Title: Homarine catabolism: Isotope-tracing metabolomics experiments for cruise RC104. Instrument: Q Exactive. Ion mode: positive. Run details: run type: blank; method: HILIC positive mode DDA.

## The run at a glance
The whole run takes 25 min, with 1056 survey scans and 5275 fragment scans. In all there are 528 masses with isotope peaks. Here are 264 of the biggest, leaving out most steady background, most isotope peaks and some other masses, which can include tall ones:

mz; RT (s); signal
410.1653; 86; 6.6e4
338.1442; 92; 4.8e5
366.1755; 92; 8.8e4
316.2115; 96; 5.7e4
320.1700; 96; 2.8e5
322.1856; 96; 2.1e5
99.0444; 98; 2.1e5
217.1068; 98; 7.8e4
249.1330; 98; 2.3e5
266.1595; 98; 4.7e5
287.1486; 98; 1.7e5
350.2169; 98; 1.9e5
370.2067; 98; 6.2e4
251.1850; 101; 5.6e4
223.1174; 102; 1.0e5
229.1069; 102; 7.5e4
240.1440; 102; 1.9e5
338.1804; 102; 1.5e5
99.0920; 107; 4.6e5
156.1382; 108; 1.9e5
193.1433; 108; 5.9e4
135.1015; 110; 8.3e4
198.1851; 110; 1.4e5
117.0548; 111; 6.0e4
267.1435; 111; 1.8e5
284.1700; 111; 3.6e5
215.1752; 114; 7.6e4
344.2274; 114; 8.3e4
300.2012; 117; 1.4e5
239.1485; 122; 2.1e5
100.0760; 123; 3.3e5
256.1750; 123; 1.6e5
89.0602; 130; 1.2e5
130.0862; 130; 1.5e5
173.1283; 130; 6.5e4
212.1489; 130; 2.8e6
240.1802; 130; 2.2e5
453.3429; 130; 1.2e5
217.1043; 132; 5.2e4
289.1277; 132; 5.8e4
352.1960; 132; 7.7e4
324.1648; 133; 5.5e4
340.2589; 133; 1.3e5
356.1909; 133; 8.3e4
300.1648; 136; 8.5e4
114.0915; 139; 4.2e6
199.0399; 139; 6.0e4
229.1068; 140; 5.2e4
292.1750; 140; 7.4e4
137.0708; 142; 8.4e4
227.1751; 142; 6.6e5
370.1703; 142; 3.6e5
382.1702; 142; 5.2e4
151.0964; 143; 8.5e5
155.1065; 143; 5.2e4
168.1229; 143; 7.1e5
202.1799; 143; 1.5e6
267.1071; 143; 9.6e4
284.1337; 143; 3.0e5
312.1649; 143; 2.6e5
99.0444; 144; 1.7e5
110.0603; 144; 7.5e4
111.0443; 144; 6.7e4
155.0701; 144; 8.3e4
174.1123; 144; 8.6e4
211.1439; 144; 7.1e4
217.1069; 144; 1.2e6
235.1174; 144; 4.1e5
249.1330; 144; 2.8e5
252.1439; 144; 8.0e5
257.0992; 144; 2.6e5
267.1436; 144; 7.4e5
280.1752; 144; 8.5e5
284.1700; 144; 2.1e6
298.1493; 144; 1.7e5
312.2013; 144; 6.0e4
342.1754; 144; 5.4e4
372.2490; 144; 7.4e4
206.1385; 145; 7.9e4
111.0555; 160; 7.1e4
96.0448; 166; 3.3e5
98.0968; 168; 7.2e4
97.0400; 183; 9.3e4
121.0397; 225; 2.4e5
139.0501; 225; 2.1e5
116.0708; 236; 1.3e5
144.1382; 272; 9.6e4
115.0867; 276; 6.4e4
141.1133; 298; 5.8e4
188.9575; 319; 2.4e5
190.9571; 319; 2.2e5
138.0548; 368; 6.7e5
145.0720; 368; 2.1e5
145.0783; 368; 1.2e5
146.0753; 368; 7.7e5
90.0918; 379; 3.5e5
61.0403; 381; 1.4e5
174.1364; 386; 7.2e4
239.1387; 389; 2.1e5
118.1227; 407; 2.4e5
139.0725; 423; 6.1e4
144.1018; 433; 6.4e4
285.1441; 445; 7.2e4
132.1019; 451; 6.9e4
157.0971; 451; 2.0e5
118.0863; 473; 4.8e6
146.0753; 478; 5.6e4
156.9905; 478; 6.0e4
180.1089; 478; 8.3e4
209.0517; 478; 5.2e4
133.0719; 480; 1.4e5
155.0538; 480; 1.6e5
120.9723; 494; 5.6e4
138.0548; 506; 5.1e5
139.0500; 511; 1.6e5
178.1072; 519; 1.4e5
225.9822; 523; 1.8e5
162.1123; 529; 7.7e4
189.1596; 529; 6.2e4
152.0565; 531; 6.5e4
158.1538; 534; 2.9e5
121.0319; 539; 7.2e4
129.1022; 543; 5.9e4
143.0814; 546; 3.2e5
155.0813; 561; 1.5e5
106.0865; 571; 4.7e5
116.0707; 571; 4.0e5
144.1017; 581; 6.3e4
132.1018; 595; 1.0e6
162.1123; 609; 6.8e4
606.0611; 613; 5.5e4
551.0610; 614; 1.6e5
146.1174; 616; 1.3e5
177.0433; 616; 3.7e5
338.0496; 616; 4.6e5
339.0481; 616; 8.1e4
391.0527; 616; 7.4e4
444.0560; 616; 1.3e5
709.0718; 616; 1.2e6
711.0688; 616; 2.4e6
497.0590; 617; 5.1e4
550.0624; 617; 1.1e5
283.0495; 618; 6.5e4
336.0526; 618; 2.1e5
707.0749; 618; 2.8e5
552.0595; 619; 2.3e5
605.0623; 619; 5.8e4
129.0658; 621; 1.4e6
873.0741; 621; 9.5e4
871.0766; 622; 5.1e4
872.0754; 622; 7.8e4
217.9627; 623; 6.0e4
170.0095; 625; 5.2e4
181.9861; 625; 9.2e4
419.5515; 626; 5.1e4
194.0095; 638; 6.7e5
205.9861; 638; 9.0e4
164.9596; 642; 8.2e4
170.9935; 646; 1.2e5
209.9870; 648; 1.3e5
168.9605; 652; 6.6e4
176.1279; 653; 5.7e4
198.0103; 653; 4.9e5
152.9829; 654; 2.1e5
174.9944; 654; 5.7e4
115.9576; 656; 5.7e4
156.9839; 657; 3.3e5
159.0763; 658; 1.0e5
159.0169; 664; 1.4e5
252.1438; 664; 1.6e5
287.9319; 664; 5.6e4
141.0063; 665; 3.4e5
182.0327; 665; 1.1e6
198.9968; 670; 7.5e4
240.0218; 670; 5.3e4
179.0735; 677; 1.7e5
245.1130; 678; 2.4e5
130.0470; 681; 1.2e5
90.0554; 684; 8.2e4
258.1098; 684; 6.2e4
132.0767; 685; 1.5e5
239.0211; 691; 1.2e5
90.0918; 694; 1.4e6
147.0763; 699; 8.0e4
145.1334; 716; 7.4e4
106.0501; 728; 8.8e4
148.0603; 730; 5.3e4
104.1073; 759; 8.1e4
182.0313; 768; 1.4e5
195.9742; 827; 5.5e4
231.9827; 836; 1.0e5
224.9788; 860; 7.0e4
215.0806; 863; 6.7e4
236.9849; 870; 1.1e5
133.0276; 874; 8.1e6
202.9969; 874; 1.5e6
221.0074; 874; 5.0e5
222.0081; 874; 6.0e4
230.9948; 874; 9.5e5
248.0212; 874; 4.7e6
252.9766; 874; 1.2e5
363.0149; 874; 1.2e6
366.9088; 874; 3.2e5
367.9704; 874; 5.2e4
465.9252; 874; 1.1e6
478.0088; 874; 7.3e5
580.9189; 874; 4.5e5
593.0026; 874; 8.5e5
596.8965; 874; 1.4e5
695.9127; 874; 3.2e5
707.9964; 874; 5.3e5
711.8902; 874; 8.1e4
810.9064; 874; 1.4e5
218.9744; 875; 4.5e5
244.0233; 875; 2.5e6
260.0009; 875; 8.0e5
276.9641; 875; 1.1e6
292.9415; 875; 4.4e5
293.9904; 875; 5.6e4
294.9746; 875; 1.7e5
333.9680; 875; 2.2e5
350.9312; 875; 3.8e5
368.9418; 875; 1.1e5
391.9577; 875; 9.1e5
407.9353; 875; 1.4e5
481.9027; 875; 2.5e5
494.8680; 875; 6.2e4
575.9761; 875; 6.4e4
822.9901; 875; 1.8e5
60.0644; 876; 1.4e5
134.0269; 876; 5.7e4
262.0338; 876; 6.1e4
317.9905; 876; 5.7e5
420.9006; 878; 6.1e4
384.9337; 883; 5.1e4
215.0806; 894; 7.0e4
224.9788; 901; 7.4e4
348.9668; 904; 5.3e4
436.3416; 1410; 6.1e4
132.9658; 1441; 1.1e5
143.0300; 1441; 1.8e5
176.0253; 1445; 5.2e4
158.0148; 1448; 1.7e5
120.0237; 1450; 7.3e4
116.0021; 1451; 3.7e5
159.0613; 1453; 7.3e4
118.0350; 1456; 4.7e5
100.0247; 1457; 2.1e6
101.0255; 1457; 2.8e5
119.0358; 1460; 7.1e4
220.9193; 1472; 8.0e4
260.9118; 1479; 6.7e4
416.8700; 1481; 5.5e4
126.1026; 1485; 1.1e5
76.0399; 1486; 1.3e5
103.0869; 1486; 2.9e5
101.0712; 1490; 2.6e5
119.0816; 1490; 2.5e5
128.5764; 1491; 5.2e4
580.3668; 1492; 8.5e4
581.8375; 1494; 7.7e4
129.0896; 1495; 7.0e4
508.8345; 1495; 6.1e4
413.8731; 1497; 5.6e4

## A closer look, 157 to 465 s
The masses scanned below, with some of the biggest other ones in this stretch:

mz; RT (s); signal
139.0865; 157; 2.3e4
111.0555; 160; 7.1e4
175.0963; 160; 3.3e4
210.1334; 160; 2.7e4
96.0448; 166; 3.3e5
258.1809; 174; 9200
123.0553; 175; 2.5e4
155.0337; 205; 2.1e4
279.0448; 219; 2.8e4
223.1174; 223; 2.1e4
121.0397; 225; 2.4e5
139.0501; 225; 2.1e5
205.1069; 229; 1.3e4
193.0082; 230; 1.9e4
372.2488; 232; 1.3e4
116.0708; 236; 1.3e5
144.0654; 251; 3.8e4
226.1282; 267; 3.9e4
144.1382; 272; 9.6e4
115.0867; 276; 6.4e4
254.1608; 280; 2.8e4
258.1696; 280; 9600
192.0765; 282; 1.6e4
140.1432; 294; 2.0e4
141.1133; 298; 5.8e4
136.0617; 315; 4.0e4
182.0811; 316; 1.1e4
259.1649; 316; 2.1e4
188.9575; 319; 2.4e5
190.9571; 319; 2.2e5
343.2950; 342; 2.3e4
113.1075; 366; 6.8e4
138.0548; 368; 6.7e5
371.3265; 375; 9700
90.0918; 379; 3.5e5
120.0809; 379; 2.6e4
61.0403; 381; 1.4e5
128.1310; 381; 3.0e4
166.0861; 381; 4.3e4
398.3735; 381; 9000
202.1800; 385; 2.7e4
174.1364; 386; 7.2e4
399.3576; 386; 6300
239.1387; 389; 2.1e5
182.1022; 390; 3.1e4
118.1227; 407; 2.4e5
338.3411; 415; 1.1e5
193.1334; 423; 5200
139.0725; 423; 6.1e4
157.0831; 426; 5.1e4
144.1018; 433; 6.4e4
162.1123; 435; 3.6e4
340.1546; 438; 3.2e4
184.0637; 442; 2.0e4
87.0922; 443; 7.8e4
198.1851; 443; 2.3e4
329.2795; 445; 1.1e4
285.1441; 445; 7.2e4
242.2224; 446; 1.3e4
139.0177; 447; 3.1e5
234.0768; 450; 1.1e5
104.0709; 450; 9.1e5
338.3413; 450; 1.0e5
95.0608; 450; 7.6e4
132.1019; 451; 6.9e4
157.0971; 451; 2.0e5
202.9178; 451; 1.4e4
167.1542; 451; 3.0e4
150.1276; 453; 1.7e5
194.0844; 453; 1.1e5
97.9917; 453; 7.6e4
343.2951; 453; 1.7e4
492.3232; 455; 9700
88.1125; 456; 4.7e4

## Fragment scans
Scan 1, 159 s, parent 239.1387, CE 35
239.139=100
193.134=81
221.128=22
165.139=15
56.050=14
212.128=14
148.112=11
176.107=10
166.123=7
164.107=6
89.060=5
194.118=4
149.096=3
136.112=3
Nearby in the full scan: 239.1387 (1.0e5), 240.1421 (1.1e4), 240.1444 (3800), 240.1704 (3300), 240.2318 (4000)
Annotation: Composition C12H19N2O3+; not identified further. Estimated probability 0.98. Likely class: Carboxylic acids and derivatives.
Candidates for C12H18N2O3 [M+H]+, with the chance of each:
  O=C(O)C1C2CNCC(C2)C2CCCC(=O)N21: 0.04
  2-amino-6-(2-formyl-5-methylpyrrol-1-yl)hexanoic acid, Cc1ccc(C=O)n1CCCCC(N)C(=O)O (in silico): 0.04
  O=C(O)C1CC2(CN1)CC1(CCCC1)NC2=O: 0.03
  not listed: 0.89
Annotated peaks:
  239.139 = precursor
  221.128 = C12H17N2O2+
  212.128 = C11H18NO3+
  194.118 = C11H16NO2+
  193.134 = C11H17N2O+
  176.107 = C11H14NO+
  166.123 = C10H16NO+
  165.139 = C10H17N2+
  164.107 = C10H14NO+
  148.112 = C10H14N+
  56.050 = C3H6N+

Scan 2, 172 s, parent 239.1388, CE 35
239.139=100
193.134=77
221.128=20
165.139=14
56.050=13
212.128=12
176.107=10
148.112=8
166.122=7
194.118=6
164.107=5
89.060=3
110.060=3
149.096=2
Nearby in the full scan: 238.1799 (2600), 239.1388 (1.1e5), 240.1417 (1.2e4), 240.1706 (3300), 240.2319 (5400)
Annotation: Composition C12H19N2O3+; not identified further. Estimated probability 0.98. Likely class: Carboxylic acids and derivatives.
Candidates for C12H18N2O3 [M+H]+, with the chance of each:
  O=C(O)C1C2CNCC(C2)C2CCCC(=O)N21: 0.04
  2-amino-6-(2-formyl-5-methylpyrrol-1-yl)hexanoic acid, Cc1ccc(C=O)n1CCCCC(N)C(=O)O (in silico): 0.04
  O=C(O)C1CC2(CN1)CC1(CCCC1)NC2=O: 0.03
  not listed: 0.89
Annotated peaks:
  239.139 = precursor
  221.128 = C12H17N2O2+
  212.128 = C11H18NO3+
  194.118 = C11H16NO2+
  193.134 = C11H17N2O+
  176.107 = C11H14NO+
  166.122 = C10H16NO+
  165.139 = C10H17N2+
  164.107 = C10H14NO+
  148.112 = C10H14N+
  56.050 = C3H6N+

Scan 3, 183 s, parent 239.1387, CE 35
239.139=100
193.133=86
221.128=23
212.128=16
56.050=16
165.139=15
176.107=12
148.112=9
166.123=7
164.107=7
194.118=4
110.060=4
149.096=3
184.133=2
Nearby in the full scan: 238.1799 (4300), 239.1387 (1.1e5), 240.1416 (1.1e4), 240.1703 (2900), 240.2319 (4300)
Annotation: Composition C12H19N2O3+; not identified further. Estimated probability 0.98. Likely class: Carboxylic acids and derivatives.
Candidates for C12H18N2O3 [M+H]+, with the chance of each:
  O=C(O)C1C2CNCC(C2)C2CCCC(=O)N21: 0.04
  2-amino-6-(2-formyl-5-methylpyrrol-1-yl)hexanoic acid, Cc1ccc(C=O)n1CCCCC(N)C(=O)O (in silico): 0.04
  O=C(O)C1CC2(CN1)CC1(CCCC1)NC2=O: 0.03
  not listed: 0.89
Annotated peaks:
  239.139 = precursor
  221.128 = C12H17N2O2+
  212.128 = C11H18NO3+
  194.118 = C11H16NO2+
  193.133 = C11H17N2O+
  176.107 = C11H14NO+
  166.123 = C10H16NO+
  165.139 = C10H17N2+
  164.107 = C10H14NO+
  148.112 = C10H14N+
  110.060 = C6H8NO+
  56.050 = C3H6N+

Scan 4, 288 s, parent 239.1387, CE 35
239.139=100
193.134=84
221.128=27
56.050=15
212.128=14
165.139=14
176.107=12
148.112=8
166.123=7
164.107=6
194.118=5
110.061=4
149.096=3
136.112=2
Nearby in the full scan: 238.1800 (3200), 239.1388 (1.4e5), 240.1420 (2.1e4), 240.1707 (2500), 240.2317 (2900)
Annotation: Composition C12H19N2O3+; not identified further. Estimated probability 0.98. Likely class: Carboxylic acids and derivatives.
Annotated peaks:
  239.139 = precursor
  221.128 = C12H17N2O2+
  212.128 = C11H18NO3+
  194.118 = C11H16NO2+
  193.134 = C11H17N2O+
  176.107 = C11H14NO+
  166.123 = C10H16NO+
  165.139 = C10H17N2+
  164.107 = C10H14NO+
  148.112 = C10H14N+
  110.061 = C6H8NO+
  56.050 = C3H6N+

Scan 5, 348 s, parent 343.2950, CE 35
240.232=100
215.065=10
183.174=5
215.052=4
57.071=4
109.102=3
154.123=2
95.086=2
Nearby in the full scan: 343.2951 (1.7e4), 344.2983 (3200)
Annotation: [M+H]+ of Lauramidopropyl betaine (C19H38N2O3); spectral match. CCCCCCCCCCCC(=O)NCCC[N+](C)(C)CC(=O)[O-] Chain isomers are possible. Compound class: Organic acids and derivatives / Carboxylic acids and derivatives.
Annotated peaks:
  240.232 = C15H30NO+
  183.174 = C12H23O+
  109.102 = C8H13+
  95.086 = C7H11+
  57.071 = C4H9+

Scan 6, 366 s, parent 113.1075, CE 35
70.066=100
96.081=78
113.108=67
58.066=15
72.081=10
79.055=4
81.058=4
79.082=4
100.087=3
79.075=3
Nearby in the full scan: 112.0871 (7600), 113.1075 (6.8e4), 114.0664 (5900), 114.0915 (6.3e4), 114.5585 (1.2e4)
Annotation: C6H13N2+; most likely C6H12N2 as [M+H]+. No structure assigned. Estimated probability 0.96.
Annotated peaks:
  113.108 = precursor
  96.081 = C6H10N+
  72.081 = C4H10N+
  70.066 = C4H8N+
  58.066 = C3H8N+

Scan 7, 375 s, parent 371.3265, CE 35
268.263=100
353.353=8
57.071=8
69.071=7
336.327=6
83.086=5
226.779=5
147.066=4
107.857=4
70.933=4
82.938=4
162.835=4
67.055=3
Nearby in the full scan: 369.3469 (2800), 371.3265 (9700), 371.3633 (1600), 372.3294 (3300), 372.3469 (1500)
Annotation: Composition C21H43N2O3+; not identified further. Estimated probability 1.00.
Annotated peaks:
  268.263 = C17H34NO+
  83.086 = C6H11+
  69.071 = C5H9+
  57.071 = C4H9+

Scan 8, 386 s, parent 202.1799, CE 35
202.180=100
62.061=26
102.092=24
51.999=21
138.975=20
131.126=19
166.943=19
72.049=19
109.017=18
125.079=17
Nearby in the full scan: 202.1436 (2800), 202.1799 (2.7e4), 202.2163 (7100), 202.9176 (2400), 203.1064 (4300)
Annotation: [M+H]+ of C11H23NO2; best candidate, uncertain: 4-Hydroxy-1-(2-hydroxyethyl)-2,2,6,6-tetramethylpiperidine, CC1(C)CC(O)CC(C)(C)N1CCO.

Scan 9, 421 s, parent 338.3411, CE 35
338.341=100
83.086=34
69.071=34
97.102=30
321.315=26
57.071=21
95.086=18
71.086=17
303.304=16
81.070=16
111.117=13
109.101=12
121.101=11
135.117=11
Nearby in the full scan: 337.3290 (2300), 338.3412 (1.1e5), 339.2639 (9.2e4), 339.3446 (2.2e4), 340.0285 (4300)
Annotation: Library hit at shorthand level: FA 22:1 amide | C22H43NO | [M+H]+. Belongs to fatty acid amide.
Annotated peaks:
  338.341 = precursor
  321.315 = C22H41O+
  135.117 = C10H15+
  121.101 = C9H13+
  111.117 = C8H15+
  109.101 = C8H13+
  97.102 = C7H13+
  95.086 = C7H11+
  83.086 = C6H11+
  81.070 = C6H9+
  71.086 = C5H11+
  69.071 = C5H9+
  57.071 = C4H9+

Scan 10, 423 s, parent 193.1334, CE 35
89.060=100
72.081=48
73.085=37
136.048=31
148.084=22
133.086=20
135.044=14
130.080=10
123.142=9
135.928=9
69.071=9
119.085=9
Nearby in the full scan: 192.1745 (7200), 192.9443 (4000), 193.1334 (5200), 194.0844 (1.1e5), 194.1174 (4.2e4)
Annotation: Composition C11H17N2O+; not identified further. Possibly formed in the source. Some main peaks are unassigned, so the spectrum may be mixed. The spectrum may be mixed.

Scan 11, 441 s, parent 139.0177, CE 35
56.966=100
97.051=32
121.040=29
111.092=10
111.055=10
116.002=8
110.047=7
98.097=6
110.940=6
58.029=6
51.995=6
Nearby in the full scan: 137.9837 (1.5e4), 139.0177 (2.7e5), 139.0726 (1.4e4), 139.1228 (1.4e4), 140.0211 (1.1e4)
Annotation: Reads as calcium adduct ion (CaC4H7N2O+). A better scan would help confirm this. Estimated probability 0.90.

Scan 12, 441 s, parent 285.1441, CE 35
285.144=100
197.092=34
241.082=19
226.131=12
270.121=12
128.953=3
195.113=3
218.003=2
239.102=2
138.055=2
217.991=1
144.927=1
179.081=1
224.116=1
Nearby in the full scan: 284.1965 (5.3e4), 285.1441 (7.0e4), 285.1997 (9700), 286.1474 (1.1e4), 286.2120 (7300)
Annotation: [M+H]+ of Palythene (C13H20N2O5); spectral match. CC=CNC1=C(OC)C(=NCC(=O)O)CC(O)(CO)C1 The spectrum does not separate it from CCC=NC1=C(OC)C(=NCC(=O)O)CC(O)(CO)C1. Belongs to Carboxylic acids and derivatives.
Annotated peaks:
  285.144 = precursor
  241.082 = C10H13N2O5+
  226.131 = C11H18N2O3+•
  197.092 = C9H13N2O3+
  195.113 = C10H15N2O2+
  179.081 = C9H11N2O2+
  138.055 = C7H8NO2+

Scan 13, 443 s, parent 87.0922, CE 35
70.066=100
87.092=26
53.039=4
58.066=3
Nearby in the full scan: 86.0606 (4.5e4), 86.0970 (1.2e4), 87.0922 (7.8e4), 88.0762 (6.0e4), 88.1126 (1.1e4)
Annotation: C4H11N2+; most likely C4H10N2 as [M+H]+. No structure assigned. Estimated probability 0.87.
Annotated peaks:
  87.092 = precursor
  70.066 = C4H8N+

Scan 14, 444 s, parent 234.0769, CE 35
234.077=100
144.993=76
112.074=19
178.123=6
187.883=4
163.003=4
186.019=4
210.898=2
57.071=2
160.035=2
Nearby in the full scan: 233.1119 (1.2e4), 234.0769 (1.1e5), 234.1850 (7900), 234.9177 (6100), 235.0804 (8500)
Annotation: [M+Na]+ of C7H17NO4S; best candidate, uncertain: C[N+](C)(CCO)CCCS(=O)(=O)[O-]. Estimated probability 0.54. Likely class: Organic sulfonic acids and derivatives.
Candidates for C7H17NO4S [M+Na]+, with the chance of each:
  C[N+](C)(CCO)CCCS(=O)(=O)[O-]: 0.54
  not listed: 0.46
Annotated peaks:
  234.077 = precursor
  163.003 = C3H8NaO4S+
  144.993 = C3H6NaO3S+
  112.074 = C4H11NNaO+

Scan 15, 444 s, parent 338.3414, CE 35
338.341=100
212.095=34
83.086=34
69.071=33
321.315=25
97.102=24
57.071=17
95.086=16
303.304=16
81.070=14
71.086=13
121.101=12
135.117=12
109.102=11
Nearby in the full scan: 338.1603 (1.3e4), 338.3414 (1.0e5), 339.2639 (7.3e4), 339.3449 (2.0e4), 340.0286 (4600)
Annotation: Composition C22H44NO+; not identified further. Estimated probability 1.00.
Annotated peaks:
  338.341 = precursor
  321.315 = C22H41O+
  135.117 = C10H15+
  121.101 = C9H13+
  109.102 = C8H13+
  97.102 = C7H13+
  95.086 = C7H11+
  83.086 = C6H11+
  81.070 = C6H9+
  71.086 = C5H11+
  69.071 = C5H9+
  57.071 = C4H9+

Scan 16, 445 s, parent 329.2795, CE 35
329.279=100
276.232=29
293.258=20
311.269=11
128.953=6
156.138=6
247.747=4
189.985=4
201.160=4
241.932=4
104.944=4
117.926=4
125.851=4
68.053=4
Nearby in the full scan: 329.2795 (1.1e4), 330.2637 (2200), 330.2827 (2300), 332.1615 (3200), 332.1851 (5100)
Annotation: Ion formula probably C18H37N2O3+.

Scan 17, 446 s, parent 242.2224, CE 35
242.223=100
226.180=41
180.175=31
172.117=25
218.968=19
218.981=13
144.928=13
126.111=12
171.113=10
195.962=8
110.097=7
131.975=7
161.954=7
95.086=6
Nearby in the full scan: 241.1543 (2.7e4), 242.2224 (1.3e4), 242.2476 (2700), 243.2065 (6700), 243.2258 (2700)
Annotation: By mass alone: 110.097 C7H12N+, 95.086 C7H11+.

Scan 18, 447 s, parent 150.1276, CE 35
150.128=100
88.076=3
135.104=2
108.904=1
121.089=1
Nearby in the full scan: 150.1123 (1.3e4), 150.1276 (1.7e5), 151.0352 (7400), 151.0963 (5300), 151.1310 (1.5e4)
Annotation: Composition C10H16N+; not identified further.

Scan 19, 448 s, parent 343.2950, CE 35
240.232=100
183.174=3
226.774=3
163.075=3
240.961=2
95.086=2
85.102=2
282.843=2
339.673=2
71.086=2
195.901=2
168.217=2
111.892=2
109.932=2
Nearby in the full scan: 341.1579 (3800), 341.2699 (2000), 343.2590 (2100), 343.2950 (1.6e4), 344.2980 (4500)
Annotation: Composition C19H39N2O3+; not identified further. Estimated probability 1.00. Likely class: Carboxylic acids and derivatives.
Annotated peaks:
  240.232 = C15H30NO+

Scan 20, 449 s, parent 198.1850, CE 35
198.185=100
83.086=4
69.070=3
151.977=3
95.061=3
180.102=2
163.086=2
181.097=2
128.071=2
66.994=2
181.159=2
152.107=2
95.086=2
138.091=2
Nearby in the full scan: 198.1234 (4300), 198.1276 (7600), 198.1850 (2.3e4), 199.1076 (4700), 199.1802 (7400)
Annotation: Composition C12H24NO+; not identified further.

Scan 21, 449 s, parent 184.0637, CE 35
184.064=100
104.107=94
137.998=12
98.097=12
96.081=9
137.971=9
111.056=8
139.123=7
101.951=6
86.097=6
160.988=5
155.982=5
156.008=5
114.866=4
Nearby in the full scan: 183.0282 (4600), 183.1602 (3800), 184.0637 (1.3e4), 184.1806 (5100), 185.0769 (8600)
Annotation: [M+H]+ of C5H13NO4S; best candidate, uncertain: choline sulfate, C[N+](C)(C)CCOS(=O)(=O)[O-]. Estimated probability 0.57. Likely class: Organic sulfuric acids and derivatives. A better scan would help confirm this.
Candidates for C5H13NO4S [M+H]+, with the chance of each:
  choline sulfate, C[N+](C)(C)CCOS(=O)(=O)[O-]: 0.57
  CCCNCCOS(=O)(=O)O (in silico): 0.05
  not listed: 0.38
Annotated peaks:
  184.064 = precursor
  104.107 = C5H14NO+
  86.097 = C5H12N+

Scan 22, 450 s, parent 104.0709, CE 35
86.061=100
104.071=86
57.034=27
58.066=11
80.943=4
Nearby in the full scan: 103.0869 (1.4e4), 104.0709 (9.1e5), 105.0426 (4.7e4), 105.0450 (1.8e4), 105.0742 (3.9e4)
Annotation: [M+H]+ of C4H9NO2, probably 3-aminoisobutanoic acid, CC(CN)C(=O)O. Estimated probability 0.80.
Candidates for C4H9NO2 [M+H]+, with the chance of each:
  3-aminoisobutanoic acid, CC(CN)C(=O)O: 0.80
  not listed: 0.20
Annotated peaks:
  104.071 = precursor
  86.061 = C4H8NO+
  58.066 = C3H8N+
  57.034 = C3H5O+

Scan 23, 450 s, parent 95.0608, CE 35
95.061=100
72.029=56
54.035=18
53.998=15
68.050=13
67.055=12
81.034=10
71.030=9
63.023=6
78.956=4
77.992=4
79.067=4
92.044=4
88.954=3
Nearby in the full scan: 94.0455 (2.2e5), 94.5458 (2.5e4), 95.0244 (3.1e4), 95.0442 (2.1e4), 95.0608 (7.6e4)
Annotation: Neutral losses: HCN to 68.050. By mass alone: 68.050 C4H6N+, 67.055 C5H7+, 63.023 C5H3+.

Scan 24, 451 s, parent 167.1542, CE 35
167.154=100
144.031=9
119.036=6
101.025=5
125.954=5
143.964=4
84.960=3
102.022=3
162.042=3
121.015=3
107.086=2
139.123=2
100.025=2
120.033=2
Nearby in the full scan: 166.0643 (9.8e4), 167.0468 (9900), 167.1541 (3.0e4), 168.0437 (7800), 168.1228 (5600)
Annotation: Composition C10H19N2+; not identified further. A better scan would help confirm this.

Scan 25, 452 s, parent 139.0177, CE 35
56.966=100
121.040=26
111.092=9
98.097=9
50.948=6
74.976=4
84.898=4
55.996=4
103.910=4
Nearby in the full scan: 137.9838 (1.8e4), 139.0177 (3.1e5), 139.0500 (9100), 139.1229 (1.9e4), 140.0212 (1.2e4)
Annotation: Reads as inorganic or metal-containing ion. Estimated probability 0.80.

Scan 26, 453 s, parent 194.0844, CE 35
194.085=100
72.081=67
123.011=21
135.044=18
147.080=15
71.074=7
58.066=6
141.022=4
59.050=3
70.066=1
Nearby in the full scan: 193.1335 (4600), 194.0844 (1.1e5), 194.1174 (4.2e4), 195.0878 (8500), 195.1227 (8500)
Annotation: Ion formula probably C7H16NO3S+. Estimated probability 0.77.
Annotated peaks:
  194.085 = precursor
  123.011 = C3H7O3S+
  72.081 = C4H10N+
  59.050 = C3H7O+
  58.066 = C3H8N+

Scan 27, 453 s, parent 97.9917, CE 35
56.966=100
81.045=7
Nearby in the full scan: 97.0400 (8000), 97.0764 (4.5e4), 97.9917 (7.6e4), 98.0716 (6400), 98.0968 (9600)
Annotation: Reads as inorganic or metal-containing ion. A better scan would help confirm this. Estimated probability 0.78.

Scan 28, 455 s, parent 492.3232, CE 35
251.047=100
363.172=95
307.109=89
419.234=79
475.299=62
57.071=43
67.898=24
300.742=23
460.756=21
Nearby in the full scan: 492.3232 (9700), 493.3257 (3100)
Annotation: C28H47NO4P+; most likely C28H43O4P as [M+NH4]+. No structure assigned. Estimated probability 0.93. Likely class: Organic phosphoric acids and derivatives.
Candidates for C28H43O4P [M+NH4]+, with the chance of each:
  bis(2,4-ditert-butylphenyl) hydrogen phosphate, CC(C)(C)c1ccc(OP(=O)(O)Oc2ccc(C(C)(C)C)cc2C(C)(C)C)c(C(C)(C)C)c1: 0.54
  bis(2,6-ditert-butylphenyl) hydrogen phosphate, CC(C)(C)c1cccc(C(C)(C)C)c1OP(=O)(O)Oc1c(C(C)(C)C)cccc1C(C)(C)C: 0.04
  bis(3,5-ditert-butylphenyl) hydrogen phosphate, CC(C)(C)c1cc(OP(=O)(O)Oc2cc(C(C)(C)C)cc(C(C)(C)C)c2)cc(C(C)(C)C)c1: 0.03
  not listed: 0.39
Annotated peaks:
  475.299 = C28H44O4P+
  363.172 = C20H28O4P+
  307.109 = C16H20O4P+
  251.047 = C12H12O4P+
  57.071 = C4H9+

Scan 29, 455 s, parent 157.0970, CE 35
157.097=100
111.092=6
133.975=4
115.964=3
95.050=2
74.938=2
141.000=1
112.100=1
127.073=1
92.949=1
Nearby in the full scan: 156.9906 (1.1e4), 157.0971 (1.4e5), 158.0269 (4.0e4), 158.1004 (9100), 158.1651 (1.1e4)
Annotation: C7H13N2O2+; most likely C7H12N2O2 as [M+H]+. No structure assigned.

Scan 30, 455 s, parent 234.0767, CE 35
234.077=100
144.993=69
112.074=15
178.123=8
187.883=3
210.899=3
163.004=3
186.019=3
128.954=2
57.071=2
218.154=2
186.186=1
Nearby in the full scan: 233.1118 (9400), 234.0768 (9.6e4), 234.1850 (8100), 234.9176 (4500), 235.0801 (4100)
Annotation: [M+Na]+ of C7H17NO4S; best candidate, uncertain: C[N+](C)(CCO)CCCS(=O)(=O)[O-]. Estimated probability 0.54. Likely class: Organic sulfonic acids and derivatives.
Candidates for C7H17NO4S [M+Na]+, with the chance of each:
  C[N+](C)(CCO)CCCS(=O)(=O)[O-]: 0.54
  not listed: 0.46
Annotated peaks:
  234.077 = precursor
  163.004 = C3H8NaO4S+
  144.993 = C3H6NaO3S+
  112.074 = C4H11NNaO+

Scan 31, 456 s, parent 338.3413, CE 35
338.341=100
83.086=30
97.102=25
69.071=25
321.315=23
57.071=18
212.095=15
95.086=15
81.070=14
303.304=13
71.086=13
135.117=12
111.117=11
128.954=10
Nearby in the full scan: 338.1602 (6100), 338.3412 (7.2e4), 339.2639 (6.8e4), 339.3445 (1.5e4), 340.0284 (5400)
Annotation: C22H44NO+; most likely C22H43NO as [M+H]+. No structure assigned. Estimated probability 0.94. Likely class: Fatty Acyls.
Annotated peaks:
  338.341 = precursor
  321.315 = C22H41O+
  135.117 = C10H15+
  111.117 = C8H15+
  97.102 = C7H13+
  95.086 = C7H11+
  83.086 = C6H11+
  81.070 = C6H9+
  71.086 = C5H11+
  69.071 = C5H9+
  57.071 = C4H9+

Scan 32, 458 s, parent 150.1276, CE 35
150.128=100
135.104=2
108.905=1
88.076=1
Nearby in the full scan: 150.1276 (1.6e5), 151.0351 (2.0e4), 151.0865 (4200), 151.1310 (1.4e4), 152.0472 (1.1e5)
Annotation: Composition C10H16N+; not identified further.

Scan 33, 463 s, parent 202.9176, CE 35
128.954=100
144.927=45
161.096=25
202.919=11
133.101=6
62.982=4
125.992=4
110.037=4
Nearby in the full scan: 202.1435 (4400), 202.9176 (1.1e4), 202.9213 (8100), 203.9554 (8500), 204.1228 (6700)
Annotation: Not annotated.

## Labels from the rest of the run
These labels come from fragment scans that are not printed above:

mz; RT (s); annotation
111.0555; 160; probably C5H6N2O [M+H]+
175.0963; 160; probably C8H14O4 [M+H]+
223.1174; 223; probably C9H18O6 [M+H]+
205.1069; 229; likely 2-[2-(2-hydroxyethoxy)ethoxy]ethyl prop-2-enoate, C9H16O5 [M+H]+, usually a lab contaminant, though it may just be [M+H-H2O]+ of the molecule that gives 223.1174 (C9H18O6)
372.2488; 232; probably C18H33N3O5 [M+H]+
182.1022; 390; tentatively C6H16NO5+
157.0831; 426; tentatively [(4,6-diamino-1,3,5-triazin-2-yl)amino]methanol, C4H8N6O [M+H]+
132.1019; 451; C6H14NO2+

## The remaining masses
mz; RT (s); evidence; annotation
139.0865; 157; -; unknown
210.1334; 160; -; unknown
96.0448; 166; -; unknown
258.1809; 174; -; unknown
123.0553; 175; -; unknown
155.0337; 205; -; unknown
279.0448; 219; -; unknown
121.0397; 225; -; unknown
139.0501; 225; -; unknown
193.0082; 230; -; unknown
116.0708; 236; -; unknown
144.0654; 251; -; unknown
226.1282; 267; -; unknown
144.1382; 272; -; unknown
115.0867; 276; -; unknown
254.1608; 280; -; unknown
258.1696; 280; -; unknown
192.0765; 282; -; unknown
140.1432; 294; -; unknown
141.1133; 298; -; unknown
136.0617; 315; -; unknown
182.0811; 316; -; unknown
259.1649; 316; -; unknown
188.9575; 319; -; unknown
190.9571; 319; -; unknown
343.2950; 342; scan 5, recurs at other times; putatively Lauramidopropyl betaine or an isomer, C19H38N2O3 [M+H]+, usually a lab contaminant (perhaps background, or a peak's tail)
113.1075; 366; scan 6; probably C6H12N2 [M+H]+
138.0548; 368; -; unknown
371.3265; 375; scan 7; C21H43N2O3+
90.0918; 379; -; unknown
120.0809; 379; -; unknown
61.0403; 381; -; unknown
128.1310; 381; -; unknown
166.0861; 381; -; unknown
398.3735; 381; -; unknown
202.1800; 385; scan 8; tentatively 4-Hydroxy-1-(2-hydroxyethyl)-2,2,6,6-tetramethylpiperidine, C11H23NO2 [M+H]+, usually a lab contaminant
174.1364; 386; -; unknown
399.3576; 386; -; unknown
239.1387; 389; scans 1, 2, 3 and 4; C12H19N2O3+
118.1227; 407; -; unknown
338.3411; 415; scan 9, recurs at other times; putatively FA 22:1 amide, C22H43NO [M+H]+, usually a lab contaminant (perhaps background, or a peak's tail)
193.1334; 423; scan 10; probably C11H17N2O+ (the spectrum may be mixed)
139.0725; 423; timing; probably [M+H-H2O]+ of the molecule that gives 157.0831 (C4H8N6O)
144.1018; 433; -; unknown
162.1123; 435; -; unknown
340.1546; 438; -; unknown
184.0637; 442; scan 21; tentatively choline sulfate, C5H13NO4S [M+H]+
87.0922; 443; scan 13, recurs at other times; probably C4H10N2 [M+H]+ (perhaps background, or a peak's tail)
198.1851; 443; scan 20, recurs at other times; probably C12H24NO+ (perhaps background, or a peak's tail)
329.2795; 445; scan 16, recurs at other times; tentatively C18H37N2O3+ (perhaps background, or a peak's tail)
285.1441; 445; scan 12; putatively Palythene or an isomer, C13H20N2O5 [M+H]+
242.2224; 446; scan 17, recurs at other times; unknown (perhaps background, or a peak's tail)
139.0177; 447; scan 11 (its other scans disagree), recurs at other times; probably a calcium adduct ion (perhaps background, or a peak's tail)
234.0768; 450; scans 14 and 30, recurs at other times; tentatively C[N+](C)(CCO)CCCS(=O)(=O)[O-], C7H17NO4S [M+Na]+, usually a lab contaminant (perhaps background, or a peak's tail)
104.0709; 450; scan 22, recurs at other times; likely 3-aminoisobutanoic acid, C4H9NO2 [M+H]+ (perhaps background, or a peak's tail)
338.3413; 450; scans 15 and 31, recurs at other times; probably C22H43NO [M+H]+ (perhaps background, or a peak's tail)
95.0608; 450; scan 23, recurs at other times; unknown (perhaps background, or a peak's tail)
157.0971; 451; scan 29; probably C7H12N2O2 [M+H]+
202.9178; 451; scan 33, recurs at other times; unknown (perhaps background, or a peak's tail)
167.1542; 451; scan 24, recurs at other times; probably C10H19N2+ (perhaps background, or a peak's tail)
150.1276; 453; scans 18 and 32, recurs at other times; probably C10H16N+ (perhaps background, or a peak's tail)
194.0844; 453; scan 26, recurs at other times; tentatively C7H16NO3S+ (perhaps background, or a peak's tail)
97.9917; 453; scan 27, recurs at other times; probably an inorganic or metal-containing ion (perhaps background, or a peak's tail)
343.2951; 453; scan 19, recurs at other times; C19H39N2O3+ (perhaps background, or a peak's tail)
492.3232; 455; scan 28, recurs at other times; probably C28H43O4P [M+NH4]+ (perhaps background, or a peak's tail)
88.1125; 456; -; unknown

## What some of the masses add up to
- At 426 s, 2 masses probably come from one molecule, tentatively [(4,6-diamino-1,3,5-triazin-2-yl)amino]methanol (C4H8N6O): 157.0831 [M+H]+ and 139.0725 [M+H-H2O]+.